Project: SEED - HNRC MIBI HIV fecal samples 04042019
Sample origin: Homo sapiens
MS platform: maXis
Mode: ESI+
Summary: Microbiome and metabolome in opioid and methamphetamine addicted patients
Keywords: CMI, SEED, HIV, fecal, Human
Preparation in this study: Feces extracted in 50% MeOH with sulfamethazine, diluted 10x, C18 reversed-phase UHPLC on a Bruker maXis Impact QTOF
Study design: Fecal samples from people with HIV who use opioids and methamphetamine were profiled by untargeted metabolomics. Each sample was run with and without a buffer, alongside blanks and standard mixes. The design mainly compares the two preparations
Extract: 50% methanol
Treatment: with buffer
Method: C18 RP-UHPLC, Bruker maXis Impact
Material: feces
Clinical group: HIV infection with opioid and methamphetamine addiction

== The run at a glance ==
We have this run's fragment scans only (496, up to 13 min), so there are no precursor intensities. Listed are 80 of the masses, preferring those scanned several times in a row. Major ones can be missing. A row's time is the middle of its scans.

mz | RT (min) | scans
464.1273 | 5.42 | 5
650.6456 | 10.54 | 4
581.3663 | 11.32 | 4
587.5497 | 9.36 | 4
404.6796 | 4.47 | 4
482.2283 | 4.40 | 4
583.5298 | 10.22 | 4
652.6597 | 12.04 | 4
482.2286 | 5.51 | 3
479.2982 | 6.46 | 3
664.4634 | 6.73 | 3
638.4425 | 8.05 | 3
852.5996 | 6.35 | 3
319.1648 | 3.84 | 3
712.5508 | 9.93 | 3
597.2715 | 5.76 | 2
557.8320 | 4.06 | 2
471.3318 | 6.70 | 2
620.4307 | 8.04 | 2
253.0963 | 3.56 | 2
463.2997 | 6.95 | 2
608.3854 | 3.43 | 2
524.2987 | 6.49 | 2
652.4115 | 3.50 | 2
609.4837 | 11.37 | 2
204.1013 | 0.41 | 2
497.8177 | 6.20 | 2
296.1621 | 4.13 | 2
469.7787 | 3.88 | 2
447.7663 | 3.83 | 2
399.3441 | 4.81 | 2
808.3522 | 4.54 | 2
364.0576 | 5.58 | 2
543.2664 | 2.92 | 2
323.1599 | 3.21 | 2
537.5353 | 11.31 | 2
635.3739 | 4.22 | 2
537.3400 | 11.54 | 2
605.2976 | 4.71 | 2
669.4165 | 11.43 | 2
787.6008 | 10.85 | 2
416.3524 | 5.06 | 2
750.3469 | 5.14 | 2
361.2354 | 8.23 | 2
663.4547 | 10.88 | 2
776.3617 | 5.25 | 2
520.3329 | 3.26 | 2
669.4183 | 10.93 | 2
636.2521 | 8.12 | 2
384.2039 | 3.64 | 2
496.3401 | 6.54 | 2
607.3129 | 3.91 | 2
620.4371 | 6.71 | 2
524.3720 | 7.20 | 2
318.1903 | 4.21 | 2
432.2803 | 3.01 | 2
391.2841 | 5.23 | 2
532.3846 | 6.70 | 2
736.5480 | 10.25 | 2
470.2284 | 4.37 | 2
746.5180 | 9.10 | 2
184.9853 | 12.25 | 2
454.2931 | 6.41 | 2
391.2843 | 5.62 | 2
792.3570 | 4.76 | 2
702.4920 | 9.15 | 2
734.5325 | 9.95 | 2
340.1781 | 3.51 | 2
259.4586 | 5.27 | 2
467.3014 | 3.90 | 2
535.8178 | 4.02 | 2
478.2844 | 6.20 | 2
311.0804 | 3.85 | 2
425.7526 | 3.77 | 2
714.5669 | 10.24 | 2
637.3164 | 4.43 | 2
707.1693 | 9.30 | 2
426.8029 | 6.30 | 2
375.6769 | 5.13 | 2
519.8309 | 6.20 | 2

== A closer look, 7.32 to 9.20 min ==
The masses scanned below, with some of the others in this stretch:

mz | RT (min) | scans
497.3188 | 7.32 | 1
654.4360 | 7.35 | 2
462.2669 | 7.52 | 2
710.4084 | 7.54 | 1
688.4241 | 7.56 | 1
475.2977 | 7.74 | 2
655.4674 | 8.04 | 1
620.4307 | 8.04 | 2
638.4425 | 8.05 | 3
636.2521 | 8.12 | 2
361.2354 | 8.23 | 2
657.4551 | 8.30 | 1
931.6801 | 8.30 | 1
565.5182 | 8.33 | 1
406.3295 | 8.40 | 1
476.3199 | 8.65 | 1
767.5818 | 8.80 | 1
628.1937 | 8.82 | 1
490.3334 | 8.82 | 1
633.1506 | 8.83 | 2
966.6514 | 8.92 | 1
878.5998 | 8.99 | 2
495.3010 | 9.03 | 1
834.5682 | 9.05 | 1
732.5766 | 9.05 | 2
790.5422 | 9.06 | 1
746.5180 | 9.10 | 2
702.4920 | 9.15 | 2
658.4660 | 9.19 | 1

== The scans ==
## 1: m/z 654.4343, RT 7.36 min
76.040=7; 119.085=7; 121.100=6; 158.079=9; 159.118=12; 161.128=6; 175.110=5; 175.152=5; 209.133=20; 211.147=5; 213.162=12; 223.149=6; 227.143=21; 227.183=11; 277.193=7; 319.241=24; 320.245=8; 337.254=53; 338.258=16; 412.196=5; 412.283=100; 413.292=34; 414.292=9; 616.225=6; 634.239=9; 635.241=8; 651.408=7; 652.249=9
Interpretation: Ion formula probably C39H60NO7+.
Peak assignments:
  m/z 119.085 C9H11+
  m/z 121.100 C9H13+
  m/z 211.147 C16H19+
  m/z 223.149 C17H19+
  m/z 227.143 C16H19O+
  m/z 319.241 C24H31+
  m/z 337.254 C24H33O+
  m/z 412.283 C26H38NO3+
  m/z 413.292 C26H39NO3+•

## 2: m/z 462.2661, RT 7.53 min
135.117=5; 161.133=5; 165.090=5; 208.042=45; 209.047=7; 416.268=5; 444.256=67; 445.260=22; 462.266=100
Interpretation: Mass differences fit H2O to 444.256. Fragments with one fitting formula: 161.133 C12H17+, 135.117 C10H15+.

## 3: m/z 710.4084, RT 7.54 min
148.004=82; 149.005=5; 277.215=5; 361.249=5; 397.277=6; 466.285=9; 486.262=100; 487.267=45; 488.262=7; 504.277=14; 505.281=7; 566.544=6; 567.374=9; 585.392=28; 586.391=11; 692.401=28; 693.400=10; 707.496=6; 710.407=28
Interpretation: Tentative formulas, best first: C32H65NNaO12S+ 0.45.

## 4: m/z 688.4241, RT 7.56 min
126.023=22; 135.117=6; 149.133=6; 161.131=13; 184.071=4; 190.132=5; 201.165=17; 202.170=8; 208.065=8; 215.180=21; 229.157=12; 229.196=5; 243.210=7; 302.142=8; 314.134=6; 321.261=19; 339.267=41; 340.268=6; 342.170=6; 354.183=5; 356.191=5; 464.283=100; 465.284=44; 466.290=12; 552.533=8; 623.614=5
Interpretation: Fragments with one fitting formula: 161.131 C12H17+, 149.133 C11H17+, 135.117 C10H15+.

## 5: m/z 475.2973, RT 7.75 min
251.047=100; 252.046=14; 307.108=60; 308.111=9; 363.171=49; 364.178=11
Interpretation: Ion C28H44O4P+, likely [M+H]+ of C28H43O4P; structure open. Likely class: Organic phosphoric acids and derivatives.
Peak assignments:
  m/z 307.108 C16H20O4P+ (loss of C12H24)
  m/z 363.171 C20H28O4P+ (loss of C8H16)
  m/z 364.178 C20H29O4P+•

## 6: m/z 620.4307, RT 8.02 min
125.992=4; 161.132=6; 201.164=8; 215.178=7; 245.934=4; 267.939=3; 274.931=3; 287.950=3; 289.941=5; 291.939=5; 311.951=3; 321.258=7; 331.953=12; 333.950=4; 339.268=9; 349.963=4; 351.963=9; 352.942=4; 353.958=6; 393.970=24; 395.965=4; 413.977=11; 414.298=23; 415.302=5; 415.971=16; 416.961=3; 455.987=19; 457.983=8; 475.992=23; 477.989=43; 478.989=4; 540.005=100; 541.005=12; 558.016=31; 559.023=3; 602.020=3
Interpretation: Ion formula probably C39H58NO5+. This ion alone may not settle the call. Some main peaks are unassigned, so the spectrum may be mixed.

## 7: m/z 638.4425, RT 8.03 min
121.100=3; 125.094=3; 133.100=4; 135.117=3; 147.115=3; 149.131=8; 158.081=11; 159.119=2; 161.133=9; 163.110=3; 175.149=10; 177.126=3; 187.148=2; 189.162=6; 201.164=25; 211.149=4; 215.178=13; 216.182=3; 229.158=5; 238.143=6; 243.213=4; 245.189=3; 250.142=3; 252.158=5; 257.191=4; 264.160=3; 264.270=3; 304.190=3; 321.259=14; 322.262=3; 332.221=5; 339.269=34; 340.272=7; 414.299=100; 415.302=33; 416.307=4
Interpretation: Ion C39H60NO6+, likely [M+H]+ of C39H59NO6; structure open.
Structure candidates for C39H59NO6 [M+H]+, most likely first:
  CC(C)Cc1ccc(C(C)C(=O)OC2CCC3(C)C(C2)CC(O)C2C3CCC3(C)C(C(C)CCC(=O)NCC(=O)O)CCC23)cc1 (in silico), p=0.14
  CC(C)Cc1ccc(C(C)C(=O)OC2CC3CC(O)CCC3(C)C3CCC4(C)C(C(C)CCC(=O)NCC(=O)O)CCC4C23)cc1 (in silico), p=0.04
  not listed, p=0.82
Peak assignments:
  m/z 133.100 C10H13+
  m/z 158.081 C7H12NO3+
  m/z 161.133 C12H17+
  m/z 201.164 C15H21+
  m/z 215.178 C16H23+
  m/z 229.158 C16H21O+
  m/z 238.143 C13H20NO3+
  m/z 252.158 C14H22NO3+
  m/z 257.191 C18H25O+
  m/z 332.221 C20H30NO3+
  m/z 339.269 C24H35O+
  m/z 414.299 C26H40NO3+

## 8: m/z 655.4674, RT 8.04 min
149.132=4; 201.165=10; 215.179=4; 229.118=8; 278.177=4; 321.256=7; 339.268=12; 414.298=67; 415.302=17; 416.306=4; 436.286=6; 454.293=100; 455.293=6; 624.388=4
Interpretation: Comes out with scan 7, and the two masses fit one molecule, C39H59NO6, as [M+H]+ there and [M+NH4]+ here. That would make the ion C39H63N2O6+.
Peak assignments:
  m/z 215.179 C16H23+
  m/z 229.118 C10H17N2O4+
  m/z 321.256 C24H33+
  m/z 339.268 C24H35O+
  m/z 414.298 C26H40NO3+
  m/z 436.286 C28H38NO3+
  m/z 454.293 C28H40NO4+

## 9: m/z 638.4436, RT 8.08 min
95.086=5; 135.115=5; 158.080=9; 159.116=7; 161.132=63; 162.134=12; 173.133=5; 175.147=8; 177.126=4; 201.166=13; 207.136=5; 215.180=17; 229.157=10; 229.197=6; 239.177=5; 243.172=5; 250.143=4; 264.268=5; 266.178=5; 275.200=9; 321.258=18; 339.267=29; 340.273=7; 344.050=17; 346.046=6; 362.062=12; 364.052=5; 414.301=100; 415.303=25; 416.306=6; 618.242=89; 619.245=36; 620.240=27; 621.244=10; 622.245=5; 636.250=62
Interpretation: Ion formula probably C39H60NO6+. This scan alone may not settle the call.

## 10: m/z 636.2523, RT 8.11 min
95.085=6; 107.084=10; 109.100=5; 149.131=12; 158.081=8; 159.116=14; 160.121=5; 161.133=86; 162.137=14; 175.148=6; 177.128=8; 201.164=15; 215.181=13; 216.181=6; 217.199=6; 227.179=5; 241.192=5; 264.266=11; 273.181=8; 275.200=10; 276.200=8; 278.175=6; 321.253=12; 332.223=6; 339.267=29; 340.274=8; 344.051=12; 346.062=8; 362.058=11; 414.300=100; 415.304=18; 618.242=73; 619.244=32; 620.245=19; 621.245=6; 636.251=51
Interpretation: Mass differences fit H2O to 618.242. Fragments with one fitting formula: 161.133 C12H17+, 159.116 C12H15+, 158.081 C7H12NO3+, 95.085 C7H11+.

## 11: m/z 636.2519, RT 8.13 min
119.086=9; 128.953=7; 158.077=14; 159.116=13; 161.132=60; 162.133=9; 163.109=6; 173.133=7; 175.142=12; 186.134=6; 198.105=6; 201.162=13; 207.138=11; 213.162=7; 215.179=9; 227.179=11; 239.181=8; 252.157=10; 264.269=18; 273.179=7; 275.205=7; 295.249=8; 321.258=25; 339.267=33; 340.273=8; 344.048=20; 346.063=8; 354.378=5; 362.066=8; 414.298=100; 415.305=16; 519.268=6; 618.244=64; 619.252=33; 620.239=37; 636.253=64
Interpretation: Fragments with one fitting formula: 173.133 C13H17+, 161.132 C12H17+, 159.116 C12H15+, 119.086 C9H11+.

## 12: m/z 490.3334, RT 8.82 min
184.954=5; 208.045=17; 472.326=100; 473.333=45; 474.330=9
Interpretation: Tentative formulas, best first: C23H49NNaO8+ 0.32; C29H48NO3S+ 0.08.

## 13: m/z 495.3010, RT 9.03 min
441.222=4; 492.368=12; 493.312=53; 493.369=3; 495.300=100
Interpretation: Ion formula probably C33H39N2O2+. This scan alone may not settle the call.

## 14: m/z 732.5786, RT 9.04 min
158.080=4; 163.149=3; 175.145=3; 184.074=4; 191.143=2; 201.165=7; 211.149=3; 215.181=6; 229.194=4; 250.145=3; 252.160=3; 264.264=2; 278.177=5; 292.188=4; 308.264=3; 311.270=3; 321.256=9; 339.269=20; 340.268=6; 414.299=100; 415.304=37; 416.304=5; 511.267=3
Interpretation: Ion C44H78NO7+, likely [M+H]+ of C44H77NO7; structure open. This scan alone may not settle the call.
Structure candidates for C44H77NO7 [M+H]+, most likely first:
  CCCCCCC(O)CCCCCCCCCCC(=O)OC1CCC2(C)C(CCC3C2CC(O)C2(C)C(C(C)CCC(=O)NCC(=O)O)CCC32)C1 (in silico), p=0.13
  not listed, p=0.87
Peak assignments:
  m/z 321.256 C24H33+
  m/z 339.269 C24H35O+
  m/z 414.299 C26H40NO3+

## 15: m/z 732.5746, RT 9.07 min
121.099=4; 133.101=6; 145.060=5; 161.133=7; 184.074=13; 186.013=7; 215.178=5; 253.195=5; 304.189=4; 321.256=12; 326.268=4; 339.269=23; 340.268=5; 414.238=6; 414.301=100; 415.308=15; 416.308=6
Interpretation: Ion C44H78NO7+, likely [M+H]+ of C44H77NO7; structure open.
Structure candidates for C44H77NO7 [M+H]+, most likely first:
  CCCCCCC(O)CCCCCCCCCCC(=O)OC1CCC2(C)C(CCC3C2CC(O)C2(C)C(C(C)CCC(=O)NCC(=O)O)CCC32)C1 (in silico), p=0.16
  not listed, p=0.84
Peak assignments:
  m/z 133.101 C10H13+
  m/z 215.178 C16H23+
  m/z 253.195 C19H25+
  m/z 304.189 C18H26NO3+
  m/z 321.256 C24H33+
  m/z 326.268 C19H36NO3+
  m/z 339.269 C24H35O+
  m/z 414.301 C26H40NO3+
  m/z 415.308 C26H41NO3+•

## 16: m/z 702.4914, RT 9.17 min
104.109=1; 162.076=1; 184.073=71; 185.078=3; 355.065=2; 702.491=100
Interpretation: Tentative formulas, best first: C39H69NNaO8+ 0.18.

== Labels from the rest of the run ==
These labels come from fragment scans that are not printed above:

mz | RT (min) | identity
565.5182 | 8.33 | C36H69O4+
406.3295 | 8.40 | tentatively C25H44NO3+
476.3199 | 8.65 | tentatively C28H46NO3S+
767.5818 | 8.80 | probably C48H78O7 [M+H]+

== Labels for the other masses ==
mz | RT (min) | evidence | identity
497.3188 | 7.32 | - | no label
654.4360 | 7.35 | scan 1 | tentatively C39H60NO7+
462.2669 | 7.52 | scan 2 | no label
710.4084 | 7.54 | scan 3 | no label
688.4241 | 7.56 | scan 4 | no label
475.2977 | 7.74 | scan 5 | probably C28H43O4P [M+H]+
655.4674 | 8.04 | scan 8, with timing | probably [M+NH4]+ of the molecule that gives 638.4425 (C39H59NO6)
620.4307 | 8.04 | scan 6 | tentatively C39H58NO5+ (the spectrum may be mixed)
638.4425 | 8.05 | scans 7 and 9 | probably C39H59NO6 [M+H]+
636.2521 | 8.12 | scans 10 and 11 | no label
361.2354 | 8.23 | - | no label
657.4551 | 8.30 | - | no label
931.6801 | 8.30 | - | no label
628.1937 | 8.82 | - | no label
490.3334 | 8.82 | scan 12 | no label
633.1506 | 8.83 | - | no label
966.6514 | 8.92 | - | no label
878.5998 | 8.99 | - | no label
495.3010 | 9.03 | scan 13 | tentatively C33H39N2O2+
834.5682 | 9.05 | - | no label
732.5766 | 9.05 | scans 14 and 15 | probably C44H77NO7 [M+H]+
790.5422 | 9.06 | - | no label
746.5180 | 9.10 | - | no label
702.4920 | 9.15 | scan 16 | no label
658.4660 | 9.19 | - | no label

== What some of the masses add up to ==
- At 8.05 min, 2 masses probably come from one molecule, C39H59NO6: 638.4425 [M+H]+ and 655.4674 [M+NH4]+.